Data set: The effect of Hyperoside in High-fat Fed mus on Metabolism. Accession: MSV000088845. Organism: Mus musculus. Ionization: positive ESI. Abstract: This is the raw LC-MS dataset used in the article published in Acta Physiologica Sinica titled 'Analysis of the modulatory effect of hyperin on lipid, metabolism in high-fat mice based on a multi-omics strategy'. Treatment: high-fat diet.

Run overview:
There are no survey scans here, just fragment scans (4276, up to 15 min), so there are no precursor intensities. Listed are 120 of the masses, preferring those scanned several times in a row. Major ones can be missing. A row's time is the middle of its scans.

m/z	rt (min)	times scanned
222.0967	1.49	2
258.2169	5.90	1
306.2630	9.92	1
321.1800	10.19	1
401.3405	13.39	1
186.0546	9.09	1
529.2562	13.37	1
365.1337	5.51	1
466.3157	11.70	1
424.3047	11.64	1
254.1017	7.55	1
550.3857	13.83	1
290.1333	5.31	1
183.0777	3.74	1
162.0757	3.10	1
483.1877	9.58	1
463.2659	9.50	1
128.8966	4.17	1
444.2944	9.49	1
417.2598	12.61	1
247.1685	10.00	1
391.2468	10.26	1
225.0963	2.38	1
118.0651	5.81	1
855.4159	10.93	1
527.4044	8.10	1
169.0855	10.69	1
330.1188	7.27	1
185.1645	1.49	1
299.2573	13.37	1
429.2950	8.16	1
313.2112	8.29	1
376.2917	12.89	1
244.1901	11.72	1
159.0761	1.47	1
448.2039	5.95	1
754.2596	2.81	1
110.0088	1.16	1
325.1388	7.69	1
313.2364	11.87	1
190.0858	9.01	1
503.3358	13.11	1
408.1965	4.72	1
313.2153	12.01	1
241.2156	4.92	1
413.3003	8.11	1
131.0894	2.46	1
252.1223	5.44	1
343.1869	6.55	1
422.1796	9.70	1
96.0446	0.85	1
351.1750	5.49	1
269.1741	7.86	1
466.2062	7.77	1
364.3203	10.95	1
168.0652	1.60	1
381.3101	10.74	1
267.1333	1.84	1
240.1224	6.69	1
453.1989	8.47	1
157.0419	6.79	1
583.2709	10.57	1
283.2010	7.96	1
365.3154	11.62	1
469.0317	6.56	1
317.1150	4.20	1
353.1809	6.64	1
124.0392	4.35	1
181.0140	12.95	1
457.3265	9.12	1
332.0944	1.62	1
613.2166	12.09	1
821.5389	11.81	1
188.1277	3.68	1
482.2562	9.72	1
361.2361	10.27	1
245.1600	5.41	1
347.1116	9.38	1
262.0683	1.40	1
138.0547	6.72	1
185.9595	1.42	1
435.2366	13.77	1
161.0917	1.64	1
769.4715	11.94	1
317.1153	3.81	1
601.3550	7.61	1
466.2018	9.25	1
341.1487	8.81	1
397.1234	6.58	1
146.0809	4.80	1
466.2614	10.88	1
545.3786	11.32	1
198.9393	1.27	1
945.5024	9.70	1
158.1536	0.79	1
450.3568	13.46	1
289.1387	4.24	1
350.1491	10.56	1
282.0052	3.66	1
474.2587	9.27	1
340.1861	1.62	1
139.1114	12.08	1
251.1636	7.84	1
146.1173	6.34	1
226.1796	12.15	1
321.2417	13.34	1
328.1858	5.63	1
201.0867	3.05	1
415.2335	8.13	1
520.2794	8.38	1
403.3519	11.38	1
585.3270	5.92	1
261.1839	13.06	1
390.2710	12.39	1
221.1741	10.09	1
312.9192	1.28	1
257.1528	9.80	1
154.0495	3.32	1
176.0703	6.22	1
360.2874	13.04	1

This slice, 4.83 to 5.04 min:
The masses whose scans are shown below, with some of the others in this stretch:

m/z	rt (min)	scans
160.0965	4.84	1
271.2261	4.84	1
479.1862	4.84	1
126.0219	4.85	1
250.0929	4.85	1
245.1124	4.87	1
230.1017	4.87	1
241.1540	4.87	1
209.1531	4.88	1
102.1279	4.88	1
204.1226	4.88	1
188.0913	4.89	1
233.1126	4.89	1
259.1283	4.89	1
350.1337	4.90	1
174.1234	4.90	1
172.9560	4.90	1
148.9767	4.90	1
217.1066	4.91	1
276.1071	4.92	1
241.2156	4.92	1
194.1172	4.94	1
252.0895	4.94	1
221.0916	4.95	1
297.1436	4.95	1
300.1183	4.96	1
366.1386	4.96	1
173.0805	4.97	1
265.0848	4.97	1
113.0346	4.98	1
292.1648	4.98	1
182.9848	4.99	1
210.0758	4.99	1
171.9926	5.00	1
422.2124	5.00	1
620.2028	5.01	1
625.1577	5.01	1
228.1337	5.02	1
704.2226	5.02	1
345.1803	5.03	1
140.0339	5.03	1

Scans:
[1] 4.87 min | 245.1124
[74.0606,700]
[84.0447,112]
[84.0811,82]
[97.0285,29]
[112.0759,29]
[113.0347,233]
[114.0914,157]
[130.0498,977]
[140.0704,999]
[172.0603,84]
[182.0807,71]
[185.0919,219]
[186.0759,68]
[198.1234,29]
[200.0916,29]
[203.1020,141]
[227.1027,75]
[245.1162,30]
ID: Ion C10H17N2O5+, likely [M+H]+ of C10H16N2O5; structure open. Class: Carboxylic acids and derivatives.
Fragment ions: 227.1027 = C10H15N2O4+; 203.1020 = C8H15N2O4+; 186.0759 = C8H12NO4+; 185.0919 = C8H13N2O3+; 182.0807 = C9H12NO3+; 172.0603 = C7H10NO4+; 140.0704 = C7H10NO2+; 130.0498 = C5H8NO3+; 114.0914 = C6H12NO+; 113.0347 = C4H5N2O2+; 84.0811 = C5H10N+; 84.0447 = C4H6NO+; 74.0606 = C3H8NO+

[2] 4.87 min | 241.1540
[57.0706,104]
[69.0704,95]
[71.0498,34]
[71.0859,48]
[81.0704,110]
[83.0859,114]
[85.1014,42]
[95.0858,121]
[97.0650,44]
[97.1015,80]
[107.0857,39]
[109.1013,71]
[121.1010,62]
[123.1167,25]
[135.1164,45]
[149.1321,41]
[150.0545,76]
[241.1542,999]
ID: Tentative composition C12H21N2O3+.
Fragment ions: 241.1542 = C12H21N2O3+ precursor; 149.1321 = C11H17+; 135.1164 = C10H15+; 123.1167 = C9H15+; 121.1010 = C9H13+; 109.1013 = C8H13+; 107.0857 = C8H11+; 97.1015 = C7H13+; 97.0650 = C6H9O+; 95.0858 = C7H11+; 85.1014 = C6H13+; 83.0859 = C6H11+; 81.0704 = C6H9+; 71.0859 = C5H11+; 71.0498 = C4H7O+; 69.0704 = C5H9+; 57.0706 = C4H9+

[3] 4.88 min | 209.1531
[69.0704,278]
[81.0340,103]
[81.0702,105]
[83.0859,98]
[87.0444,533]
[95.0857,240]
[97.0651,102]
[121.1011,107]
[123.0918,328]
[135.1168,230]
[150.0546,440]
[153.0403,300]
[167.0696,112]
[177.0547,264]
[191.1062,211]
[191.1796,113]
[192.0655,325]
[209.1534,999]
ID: Low-mass fragments fit 135.1168 C10H15+, 121.1011 C9H13+, 97.0651 C6H9O+, 95.0857 C7H11+, 87.0444 C4H7O2+, 83.0859 C6H11+, 81.0702 C6H9+.

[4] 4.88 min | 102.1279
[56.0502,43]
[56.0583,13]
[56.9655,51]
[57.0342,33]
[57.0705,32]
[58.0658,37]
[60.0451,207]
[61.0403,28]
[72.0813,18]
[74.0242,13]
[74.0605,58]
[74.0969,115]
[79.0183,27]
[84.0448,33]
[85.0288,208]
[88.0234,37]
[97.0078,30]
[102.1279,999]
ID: Ion C6H16N+, likely [M+H]+ of C6H15N; structure open.

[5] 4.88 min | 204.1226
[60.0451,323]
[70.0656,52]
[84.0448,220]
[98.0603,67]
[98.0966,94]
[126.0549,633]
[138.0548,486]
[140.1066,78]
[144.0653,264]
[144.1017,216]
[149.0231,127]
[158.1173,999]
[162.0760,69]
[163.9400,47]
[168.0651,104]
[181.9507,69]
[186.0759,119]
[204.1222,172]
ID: Composition C9H18NO4+; not identified further.
Fragment ions: 204.1222 = C9H18NO4+ precursor; 162.0760 = C6H12NO4+; 158.1173 = C8H16NO2+; 144.1017 = C7H14NO2+; 144.0653 = C6H10NO3+; 140.1066 = C8H14NO+; 138.0548 = C7H8NO2+; 126.0549 = C6H8NO2+; 98.0966 = C6H12N+; 98.0603 = C5H8NO+; 84.0448 = C4H6NO+; 70.0656 = C4H8N+; 60.0451 = C2H6NO+

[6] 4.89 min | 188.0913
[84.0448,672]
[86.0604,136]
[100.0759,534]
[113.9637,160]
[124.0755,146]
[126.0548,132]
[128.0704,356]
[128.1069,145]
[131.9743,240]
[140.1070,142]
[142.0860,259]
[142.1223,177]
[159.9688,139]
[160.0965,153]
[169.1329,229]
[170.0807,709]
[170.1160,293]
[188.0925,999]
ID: Composition C8H14NO4+; not identified further.
Fragment ions: 188.0925 = C8H14NO4+ precursor; 170.0807 = C8H12NO3+; 160.0965 = C7H14NO3+; 142.0860 = C7H12NO2+; 128.0704 = C6H10NO2+; 126.0548 = C6H8NO2+; 124.0755 = C7H10NO+; 100.0759 = C5H10NO+; 86.0604 = C4H8NO+; 84.0448 = C4H6NO+

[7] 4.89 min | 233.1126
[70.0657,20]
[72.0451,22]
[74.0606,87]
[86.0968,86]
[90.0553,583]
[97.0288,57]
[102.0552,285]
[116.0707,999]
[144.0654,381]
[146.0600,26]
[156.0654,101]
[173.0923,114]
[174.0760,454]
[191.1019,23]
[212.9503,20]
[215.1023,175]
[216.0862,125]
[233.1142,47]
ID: Ion C9H17N2O5+, likely [M+H]+ of C9H16N2O5; structure open. Class: Carboxylic acids and derivatives.
Fragment ions: 233.1142 = C9H17N2O5+ precursor; 216.0862 = C9H14NO5+; 215.1023 = C9H15N2O4+; 174.0760 = C7H12NO4+; 173.0923 = C7H13N2O3+; 156.0654 = C7H10NO3+; 144.0654 = C6H10NO3+; 116.0707 = C5H10NO2+; 102.0552 = C4H8NO2+; 97.0288 = C5H5O2+; 90.0553 = C3H8NO2+; 86.0968 = C5H12N+; 74.0606 = C3H8NO+

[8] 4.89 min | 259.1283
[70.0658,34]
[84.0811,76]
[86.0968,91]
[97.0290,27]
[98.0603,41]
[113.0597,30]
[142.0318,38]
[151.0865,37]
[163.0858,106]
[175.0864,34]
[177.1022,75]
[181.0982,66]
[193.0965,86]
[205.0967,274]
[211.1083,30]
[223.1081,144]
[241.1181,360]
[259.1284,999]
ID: Ion C11H19N2O5+, likely [M+H]+ of C11H18N2O5; structure open.
Fragment ions: 259.1284 = C11H19N2O5+ precursor; 241.1181 = C11H17N2O4+; 223.1081 = C11H15N2O3+; 211.1083 = C10H15N2O3+; 205.0967 = C11H13N2O2+; 193.0965 = C10H13N2O2+; 177.1022 = C10H13N2O+; 175.0864 = C10H11N2O+; 163.0858 = C9H11N2O+; 151.0865 = C8H11N2O+; 113.0597 = C6H9O2+; 98.0603 = C5H8NO+; 97.0290 = C5H5O2+; 86.0968 = C5H12N+; 84.0811 = C5H10N+; 70.0658 = C4H8N+

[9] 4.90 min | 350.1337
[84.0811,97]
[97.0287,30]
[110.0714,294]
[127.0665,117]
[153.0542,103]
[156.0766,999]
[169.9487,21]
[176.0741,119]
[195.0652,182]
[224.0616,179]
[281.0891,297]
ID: Ion C16H20N3O6+, likely [M+H]+ of C16H19N3O6; structure open. Class: Carboxylic acids and derivatives.
Fragment ions: 281.0891 = C13H15NO6+•; 195.0652 = C10H11O4+; 156.0766 = C6H10N3O2+; 153.0542 = C8H9O3+; 110.0714 = C5H8N3+; 84.0811 = C5H10N+

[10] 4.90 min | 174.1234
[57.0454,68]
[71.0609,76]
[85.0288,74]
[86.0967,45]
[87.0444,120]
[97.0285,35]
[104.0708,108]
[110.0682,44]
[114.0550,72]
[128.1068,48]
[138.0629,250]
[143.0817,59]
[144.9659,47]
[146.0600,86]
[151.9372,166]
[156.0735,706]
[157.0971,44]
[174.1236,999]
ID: Tentative composition C7H16N3O2+. The call may need more than this one scan.

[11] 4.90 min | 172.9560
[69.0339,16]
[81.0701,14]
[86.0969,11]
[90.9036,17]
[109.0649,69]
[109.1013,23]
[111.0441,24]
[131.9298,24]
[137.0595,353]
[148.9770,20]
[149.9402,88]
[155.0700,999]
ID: No confident match or formula.

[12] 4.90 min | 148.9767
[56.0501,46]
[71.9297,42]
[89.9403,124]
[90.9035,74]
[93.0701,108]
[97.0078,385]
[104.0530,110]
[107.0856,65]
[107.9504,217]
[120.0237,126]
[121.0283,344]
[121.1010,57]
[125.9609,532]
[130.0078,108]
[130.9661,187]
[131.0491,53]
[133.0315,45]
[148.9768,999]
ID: Probably not a sample metabolite as such: iron adduct ion, FeC2H7NO3+.

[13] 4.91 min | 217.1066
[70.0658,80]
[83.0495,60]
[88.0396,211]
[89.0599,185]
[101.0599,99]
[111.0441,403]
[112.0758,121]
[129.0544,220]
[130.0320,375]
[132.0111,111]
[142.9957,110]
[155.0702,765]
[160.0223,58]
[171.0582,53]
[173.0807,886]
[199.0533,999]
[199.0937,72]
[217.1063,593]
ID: Tentative composition C10H17O5+.
Fragment ions: 217.1063 = C10H17O5+ precursor; 173.0807 = C8H13O4+; 155.0702 = C8H11O3+; 129.0544 = C6H9O3+; 111.0441 = C6H7O2+; 101.0599 = C5H9O2+; 89.0599 = C4H9O2+; 83.0495 = C5H7O+
Chance of each structure for C10H16O5 [M+H]+: 0.14 Lactone G (AA-DEG), O=C1CCCCC(=O)OCCOCCO1; 0.86 not listed

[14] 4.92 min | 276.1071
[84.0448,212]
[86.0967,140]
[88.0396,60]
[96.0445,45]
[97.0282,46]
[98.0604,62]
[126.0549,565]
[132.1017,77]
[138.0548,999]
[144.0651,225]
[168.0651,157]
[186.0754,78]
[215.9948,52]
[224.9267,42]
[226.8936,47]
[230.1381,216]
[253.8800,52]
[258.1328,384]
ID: Likely N-Acetylmuramic Acid, CC(=O)NC1C(O)OC(CO)C(O)C1OC(C)C(=O)O or a close isomer (C11H19NO8, [M+H-H2O]+).
Fragment ions: 186.0754 = C8H12NO4+; 168.0651 = C8H10NO3+; 144.0651 = C6H10NO3+; 138.0548 = C7H8NO2+; 132.1017 = C6H14NO2+; 126.0549 = C6H8NO2+; 98.0604 = C5H8NO+; 97.0282 = C5H5O2+; 96.0445 = C5H6NO+; 88.0396 = C3H6NO2+; 86.0967 = C5H12N+; 84.0448 = C4H6NO+
Chance of each structure: 0.34 N-Acetylmuramic Acid, CC(=O)NC1C(O)OC(CO)C(O)C1OC(C)C(=O)O as [M+H-H2O]+; 0.17 CC(O)=NC1C2OCC(O2)C(O)C1OC(C)C(=O)O as [M+H]+; 0.49 not listed

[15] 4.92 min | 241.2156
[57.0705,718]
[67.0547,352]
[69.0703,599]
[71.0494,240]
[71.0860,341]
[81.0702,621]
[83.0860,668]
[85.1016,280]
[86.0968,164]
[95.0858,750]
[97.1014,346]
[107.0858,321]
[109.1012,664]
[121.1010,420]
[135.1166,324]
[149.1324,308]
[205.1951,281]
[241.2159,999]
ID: Precursor loses 2 H2O to 205.1951. Low-mass fragments fit 109.1012 C8H13+, 97.1014 C7H13+, 95.0858 C7H11+, 85.1016 C6H13+, 83.0860 C6H11+, 81.0702 C6H9+, 71.0494 C4H7O+, 69.0703 C5H9+.

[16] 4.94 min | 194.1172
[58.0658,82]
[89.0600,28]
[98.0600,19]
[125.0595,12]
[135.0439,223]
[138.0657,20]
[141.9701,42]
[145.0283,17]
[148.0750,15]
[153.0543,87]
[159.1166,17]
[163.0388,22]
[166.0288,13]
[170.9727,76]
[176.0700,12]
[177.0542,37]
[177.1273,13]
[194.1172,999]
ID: Ion C11H16NO2+, likely [M+H]+ of C11H15NO2; structure open.
Fragment ions: 194.1172 = C11H16NO2+ precursor; 148.0750 = C9H10NO+; 135.0439 = C8H7O2+; 125.0595 = C7H9O2+; 98.0600 = C5H8NO+; 58.0658 = C3H8N+

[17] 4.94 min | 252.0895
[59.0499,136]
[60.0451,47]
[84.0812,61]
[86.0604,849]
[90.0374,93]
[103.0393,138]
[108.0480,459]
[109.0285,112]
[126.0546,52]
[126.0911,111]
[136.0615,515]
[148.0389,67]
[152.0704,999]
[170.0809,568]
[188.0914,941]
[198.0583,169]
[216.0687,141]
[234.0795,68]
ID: Ion C9H18NO5S+, likely [M+H]+ of C9H17NO5S; structure open.
Fragment ions: 234.0795 = C9H16NO4S+; 216.0687 = C9H14NO3S+; 198.0583 = C9H12NO2S+; 188.0914 = C8H14NO4+; 170.0809 = C8H12NO3+; 152.0704 = C8H10NO2+; 148.0389 = C8H6NO2+; 126.0911 = C7H12NO+; 126.0546 = C6H8NO2+; 109.0285 = C6H5O2+; 108.0480 = C3H10NOS+; 103.0393 = C4H7O3+; 90.0374 = C3H8NS+; 86.0604 = C4H8NO+; 84.0812 = C5H10N+; 60.0451 = C2H6NO+; 59.0499 = C3H7O+
Chance of each structure for C9H17NO5S [M+H]+: 0.11 CC(O)CC(=O)NC(CCS(C)=O)C(=O)O (in silico); 0.05 CS(=O)CCC(CO)NC(=O)CCC(=O)O (in silico); 0.84 not listed

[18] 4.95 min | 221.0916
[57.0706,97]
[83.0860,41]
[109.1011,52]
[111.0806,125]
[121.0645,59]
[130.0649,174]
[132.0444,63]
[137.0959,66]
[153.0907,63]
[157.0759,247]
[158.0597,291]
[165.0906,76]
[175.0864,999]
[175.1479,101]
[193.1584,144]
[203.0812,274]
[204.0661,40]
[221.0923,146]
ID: Ion C11H13N2O3+, likely [M+H]+ of C11H12N2O3; structure open.
Fragment ions: 221.0923 = C11H13N2O3+ precursor; 204.0661 = C11H10NO3+; 203.0812 = C11H11N2O2+; 175.0864 = C10H11N2O+; 165.0906 = C10H13O2+; 158.0597 = C10H8NO+; 157.0759 = C10H9N2+; 153.0907 = C9H13O2+; 137.0959 = C9H13O+; 132.0444 = C8H6NO+; 130.0649 = C9H8N+; 121.0645 = C8H9O+; 111.0806 = C7H11O+; 109.1011 = C8H13+; 57.0706 = C4H9+
Chance of each structure for C11H12N2O3 [M+H]+: 0.36 Oxindolylalanine, NC(CC1C(=O)Nc2ccccc21)C(=O)O; 0.04 O=C(O)C1CC2c3ccccc3NOC2N1; 0.04 2-(3-amino-2-oxo-3,4-dihydro-1H-quinolin-4-yl)acetic acid, NC1C(=O)Nc2ccccc2C1CC(=O)O; 0.03 O=C(O)C1CC2(O)c3ccccc3NC2N1; 0.53 not listed

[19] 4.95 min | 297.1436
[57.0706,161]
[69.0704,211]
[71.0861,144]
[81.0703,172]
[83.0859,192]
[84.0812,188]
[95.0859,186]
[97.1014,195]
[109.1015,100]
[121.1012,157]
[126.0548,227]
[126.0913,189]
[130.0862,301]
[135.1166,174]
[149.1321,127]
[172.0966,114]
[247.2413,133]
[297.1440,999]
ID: Tentative composition C14H21N2O5+. The call may need more than this one scan.
Fragment ions: 297.1440 = C14H21N2O5+ precursor; 172.0966 = C8H14NO3+; 149.1321 = C11H17+; 135.1166 = C10H15+; 130.0862 = C6H12NO2+; 126.0913 = C7H12NO+; 126.0548 = C6H8NO2+; 121.1012 = C9H13+; 109.1015 = C8H13+; 97.1014 = C7H13+; 95.0859 = C7H11+; 84.0812 = C5H10N+; 83.0859 = C6H11+; 81.0703 = C6H9+; 71.0861 = C5H11+; 69.0704 = C5H9+; 57.0706 = C4H9+
Chance of each structure for C14H20N2O5 [M+H]+: 0.06 CC(=O)NC(CCCCn1cc(O)c(=O)cc1C)C(=O)O (in silico); 0.04 CC(=O)NC(CCCCn1ccc(=O)c(O)c1C)C(=O)O (in silico); 0.90 not listed

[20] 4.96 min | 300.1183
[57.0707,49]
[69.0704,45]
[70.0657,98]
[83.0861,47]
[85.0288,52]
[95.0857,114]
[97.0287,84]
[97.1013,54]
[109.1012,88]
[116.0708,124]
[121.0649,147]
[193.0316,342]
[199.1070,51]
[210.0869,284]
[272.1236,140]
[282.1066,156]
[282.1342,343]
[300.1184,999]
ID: Precursor loses CO to 272.1236. Low-mass fragments fit 121.0649 C8H9O+, 116.0708 C5H10NO2+, 97.1013 C7H13+, 97.0287 C5H5O2+, 95.0857 C7H11+, 85.0288 C4H5O2+, 69.0704 C5H9+.

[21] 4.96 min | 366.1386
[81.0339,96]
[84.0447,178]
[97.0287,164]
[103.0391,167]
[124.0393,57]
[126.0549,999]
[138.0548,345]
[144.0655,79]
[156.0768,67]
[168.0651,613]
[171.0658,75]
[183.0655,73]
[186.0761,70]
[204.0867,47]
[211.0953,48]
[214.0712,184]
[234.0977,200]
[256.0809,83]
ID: Ion C14H24NO10+, likely [M+H]+ of C14H23NO10; structure open.
Fragment ions: 256.0809 = C11H14NO6+; 234.0977 = C9H16NO6+; 214.0712 = C9H12NO5+; 204.0867 = C8H14NO5+; 186.0761 = C8H12NO4+; 183.0655 = C9H11O4+; 171.0658 = C8H11O4+; 168.0651 = C8H10NO3+; 144.0655 = C6H10NO3+; 138.0548 = C7H8NO2+; 126.0549 = C6H8NO2+; 124.0393 = C6H6NO2+; 103.0391 = C4H7O3+; 97.0287 = C5H5O2+; 84.0447 = C4H6NO+; 81.0339 = C5H5O+

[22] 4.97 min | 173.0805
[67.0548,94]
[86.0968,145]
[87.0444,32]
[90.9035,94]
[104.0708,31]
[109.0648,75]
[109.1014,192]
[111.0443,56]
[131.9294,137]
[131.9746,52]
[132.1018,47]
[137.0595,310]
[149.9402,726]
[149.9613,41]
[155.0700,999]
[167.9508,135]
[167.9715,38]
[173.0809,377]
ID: Precursor loses H2O to 155.0700, 2 H2O to 137.0595. Low-mass fragments fit 155.0700 C8H11O3+, 111.0443 C6H7O2+, 109.0648 C7H9O+.

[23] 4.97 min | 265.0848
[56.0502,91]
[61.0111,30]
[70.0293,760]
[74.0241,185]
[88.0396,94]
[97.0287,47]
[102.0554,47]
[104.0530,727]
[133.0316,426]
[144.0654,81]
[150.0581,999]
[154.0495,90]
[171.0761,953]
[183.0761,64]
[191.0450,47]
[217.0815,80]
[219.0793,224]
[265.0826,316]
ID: [M+H]+ of C9H16N2O5S, probably CSCCC(NC(=O)CC(N)C(=O)O)C(=O)O.
Fragment ions: 265.0826 = C9H17N2O5S+ precursor; 219.0793 = C8H15N2O3S+; 217.0815 = C8H13N2O5+; 183.0761 = C8H11N2O3+; 171.0761 = C7H11N2O3+; 154.0495 = C7H8NO3+; 150.0581 = C5H12NO2S+ (piece *NC(CCSC)C(=O)O); 144.0654 = C6H10NO3+; 133.0316 = C5H9O2S+ (piece *C(CCSC)C(=O)O); 104.0530 = C4H10NS+; 102.0554 = C4H8NO2+; 97.0287 = C5H5O2+; 88.0396 = C3H6NO2+; 74.0241 = C2H4NO2+; 70.0293 = C3H4NO+; 56.0502 = C3H6N+
Chance of each structure for C9H16N2O5S [M+H]+: 0.78 CSCCC(NC(=O)CC(N)C(=O)O)C(=O)O; 0.22 not listed

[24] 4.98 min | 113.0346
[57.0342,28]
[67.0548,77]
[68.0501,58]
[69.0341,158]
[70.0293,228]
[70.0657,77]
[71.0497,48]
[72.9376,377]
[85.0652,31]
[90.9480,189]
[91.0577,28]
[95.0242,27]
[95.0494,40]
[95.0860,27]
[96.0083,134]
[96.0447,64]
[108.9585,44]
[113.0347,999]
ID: Ion C4H5N2O2+, likely [M+H]+ of C4H4N2O2; structure open.

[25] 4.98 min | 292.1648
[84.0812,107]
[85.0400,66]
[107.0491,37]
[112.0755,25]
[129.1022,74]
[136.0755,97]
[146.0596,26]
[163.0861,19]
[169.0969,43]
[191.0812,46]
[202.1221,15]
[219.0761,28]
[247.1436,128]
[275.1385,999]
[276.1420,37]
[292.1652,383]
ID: Ion C15H22N3O3+, likely [M+H]+ of C15H21N3O3; structure open.
Fragment ions: 292.1652 = C15H22N3O3+ precursor; 275.1385 = C15H19N2O3+; 247.1436 = C14H19N2O2+; 191.0812 = C10H11N2O2+; 169.0969 = C8H13N2O2+; 136.0755 = C8H10NO+; 129.1022 = C6H13N2O+; 85.0400 = C3H5N2O+; 84.0812 = C5H10N+

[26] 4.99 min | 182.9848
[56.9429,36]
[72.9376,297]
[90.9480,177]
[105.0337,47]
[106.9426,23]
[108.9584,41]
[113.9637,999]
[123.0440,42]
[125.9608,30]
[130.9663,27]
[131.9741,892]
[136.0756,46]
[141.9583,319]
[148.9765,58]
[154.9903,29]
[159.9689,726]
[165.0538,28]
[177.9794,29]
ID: Reads as inorganic or metal-containing ion.

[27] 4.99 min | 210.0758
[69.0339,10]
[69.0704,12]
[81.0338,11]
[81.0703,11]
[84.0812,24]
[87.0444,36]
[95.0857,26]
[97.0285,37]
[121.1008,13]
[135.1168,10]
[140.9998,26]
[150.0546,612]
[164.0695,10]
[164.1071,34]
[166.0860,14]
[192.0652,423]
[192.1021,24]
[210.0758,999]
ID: Ion C10H12NO4+, likely [M+H]+ of C10H11NO4; structure open.
Fragment ions: 210.0758 = C10H12NO4+ precursor; 192.0652 = C10H10NO3+; 150.0546 = C8H8NO2+; 97.0285 = C5H5O2+; 95.0857 = C7H11+; 87.0444 = C4H7O2+

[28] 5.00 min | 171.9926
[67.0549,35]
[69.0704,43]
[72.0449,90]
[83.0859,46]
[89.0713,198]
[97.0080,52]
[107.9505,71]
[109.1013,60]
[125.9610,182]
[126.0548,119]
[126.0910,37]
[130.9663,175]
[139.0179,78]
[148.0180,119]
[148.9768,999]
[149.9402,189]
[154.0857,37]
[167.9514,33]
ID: Unknown.

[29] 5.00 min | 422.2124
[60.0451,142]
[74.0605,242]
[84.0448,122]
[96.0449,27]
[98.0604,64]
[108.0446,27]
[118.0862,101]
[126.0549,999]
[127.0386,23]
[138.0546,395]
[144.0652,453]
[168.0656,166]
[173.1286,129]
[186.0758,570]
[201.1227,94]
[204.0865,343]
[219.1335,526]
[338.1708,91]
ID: Ion C17H32N3O9+, likely [M+H]+ of C17H31N3O9; structure open. Class: Organooxygen compounds.
Fragment ions: 338.1708 = C16H24N3O5+; 219.1335 = C9H19N2O4+; 204.0865 = C8H14NO5+; 201.1227 = C9H17N2O3+; 186.0758 = C8H12NO4+; 173.1286 = C8H17N2O2+; 168.0656 = C8H10NO3+; 144.0652 = C6H10NO3+; 138.0546 = C7H8NO2+; 126.0549 = C6H8NO2+; 118.0862 = C5H12NO2+; 98.0604 = C5H8NO+; 84.0448 = C4H6NO+; 74.0605 = C3H8NO+; 60.0451 = C2H6NO+
Chance of each structure for C17H31N3O9 [M+H]+: 0.17 CC(=O)NC1C(OC(C)C(N)C(=O)NC(C(=O)O)C(C)C)OC(CO)C(O)C1O (in silico); 0.83 not listed

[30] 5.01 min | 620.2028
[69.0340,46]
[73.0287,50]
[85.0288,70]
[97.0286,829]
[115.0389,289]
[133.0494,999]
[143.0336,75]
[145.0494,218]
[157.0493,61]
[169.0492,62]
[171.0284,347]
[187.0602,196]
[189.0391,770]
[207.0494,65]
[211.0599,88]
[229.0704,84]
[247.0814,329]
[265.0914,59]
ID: Ion C22H38NO19+, likely [M+NH4]+ of C22H34O19; structure open. Class: Organooxygen compounds.
Fragment ions: 265.0914 = C10H17O8+; 247.0814 = C10H15O7+; 229.0704 = C10H13O6+; 211.0599 = C10H11O5+; 207.0494 = C7H11O7+; 189.0391 = C7H9O6+; 187.0602 = C8H11O5+; 171.0284 = C7H7O5+; 169.0492 = C8H9O4+; 157.0493 = C7H9O4+; 145.0494 = C6H9O4+; 143.0336 = C6H7O4+; 133.0494 = C5H9O4+; 115.0389 = C5H7O3+; 97.0286 = C5H5O2+; 85.0288 = C4H5O2+; 73.0287 = C3H5O2+; 69.0340 = C4H5O+
Chance of each structure for C22H34O19 [M+NH4]+: 0.43 Ribocitrin, O=C(O)CCC(CC(=O)O)(OC1OC(CO)C(OC2OC(CO)C(O)C2OC2OC(CO)C(O)C2O)C1O)C(=O)O; 0.11 O=C(O)CCC(CC(=O)O)(OC1OC(CO)C(OC2OC(CO)C(O)C2O)C1OC1OC(CO)C(O)C1O)C(=O)O; 0.46 not listed

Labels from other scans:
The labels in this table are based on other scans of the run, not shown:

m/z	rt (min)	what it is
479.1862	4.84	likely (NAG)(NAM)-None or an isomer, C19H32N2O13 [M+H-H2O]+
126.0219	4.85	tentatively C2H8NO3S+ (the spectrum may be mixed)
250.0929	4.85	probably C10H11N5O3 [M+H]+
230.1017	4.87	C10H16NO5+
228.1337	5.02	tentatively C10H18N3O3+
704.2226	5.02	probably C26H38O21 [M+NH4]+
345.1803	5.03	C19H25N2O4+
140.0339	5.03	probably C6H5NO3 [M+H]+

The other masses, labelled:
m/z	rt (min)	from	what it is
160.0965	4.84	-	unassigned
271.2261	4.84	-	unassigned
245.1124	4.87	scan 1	probably C10H16N2O5 [M+H]+
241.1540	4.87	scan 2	tentatively C12H21N2O3+
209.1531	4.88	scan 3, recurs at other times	unassigned (perhaps background, or a peak's tail)
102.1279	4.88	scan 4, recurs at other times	probably C6H15N [M+H]+ (perhaps background, or a peak's tail)
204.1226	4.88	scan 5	C9H18NO4+
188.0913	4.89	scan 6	C8H14NO4+
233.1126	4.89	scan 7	probably C9H16N2O5 [M+H]+
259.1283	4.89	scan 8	probably C11H18N2O5 [M+H]+
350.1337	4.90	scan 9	probably C16H19N3O6 [M+H]+
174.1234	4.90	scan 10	tentatively C7H16N3O2+
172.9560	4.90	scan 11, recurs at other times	unassigned (perhaps background, or a peak's tail)
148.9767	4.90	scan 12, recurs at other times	probably an iron adduct ion (perhaps background, or a peak's tail)
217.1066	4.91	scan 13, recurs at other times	tentatively C10H17O5+ (perhaps background, or a peak's tail)
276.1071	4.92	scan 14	likely N-Acetylmuramic Acid or an isomer, C11H19NO8 [M+H-H2O]+
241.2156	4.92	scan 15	unassigned
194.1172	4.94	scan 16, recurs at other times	probably C11H15NO2 [M+H]+ (perhaps background, or a peak's tail)
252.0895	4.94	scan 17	probably C9H17NO5S [M+H]+
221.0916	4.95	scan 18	probably C11H12N2O3 [M+H]+
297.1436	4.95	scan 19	tentatively C14H21N2O5+
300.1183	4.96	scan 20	unassigned
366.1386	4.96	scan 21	probably C14H23NO10 [M+H]+
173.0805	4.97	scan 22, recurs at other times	unassigned (perhaps background, or a peak's tail)
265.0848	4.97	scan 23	likely CSCCC(NC(=O)CC(N)C(=O)O)C(=O)O, C9H16N2O5S [M+H]+
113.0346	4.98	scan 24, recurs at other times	probably C4H4N2O2 [M+H]+ (perhaps background, or a peak's tail)
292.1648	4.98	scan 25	probably C15H21N3O3 [M+H]+
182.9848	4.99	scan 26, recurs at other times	probably an inorganic or metal-containing ion (perhaps background, or a peak's tail)
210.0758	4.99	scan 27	probably C10H11NO4 [M+H]+
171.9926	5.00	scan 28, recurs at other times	unassigned (perhaps background, or a peak's tail)
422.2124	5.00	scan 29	probably C17H31N3O9 [M+H]+
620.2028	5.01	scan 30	probably C22H34O19 [M+NH4]+
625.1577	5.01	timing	probably [M+Na]+ of the molecule that gives 620.2028 (C22H34O19)

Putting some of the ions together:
- At 5.01 min, 2 masses probably come from one molecule, C22H34O19: 620.2028 [M+NH4]+ and 625.1577 [M+Na]+.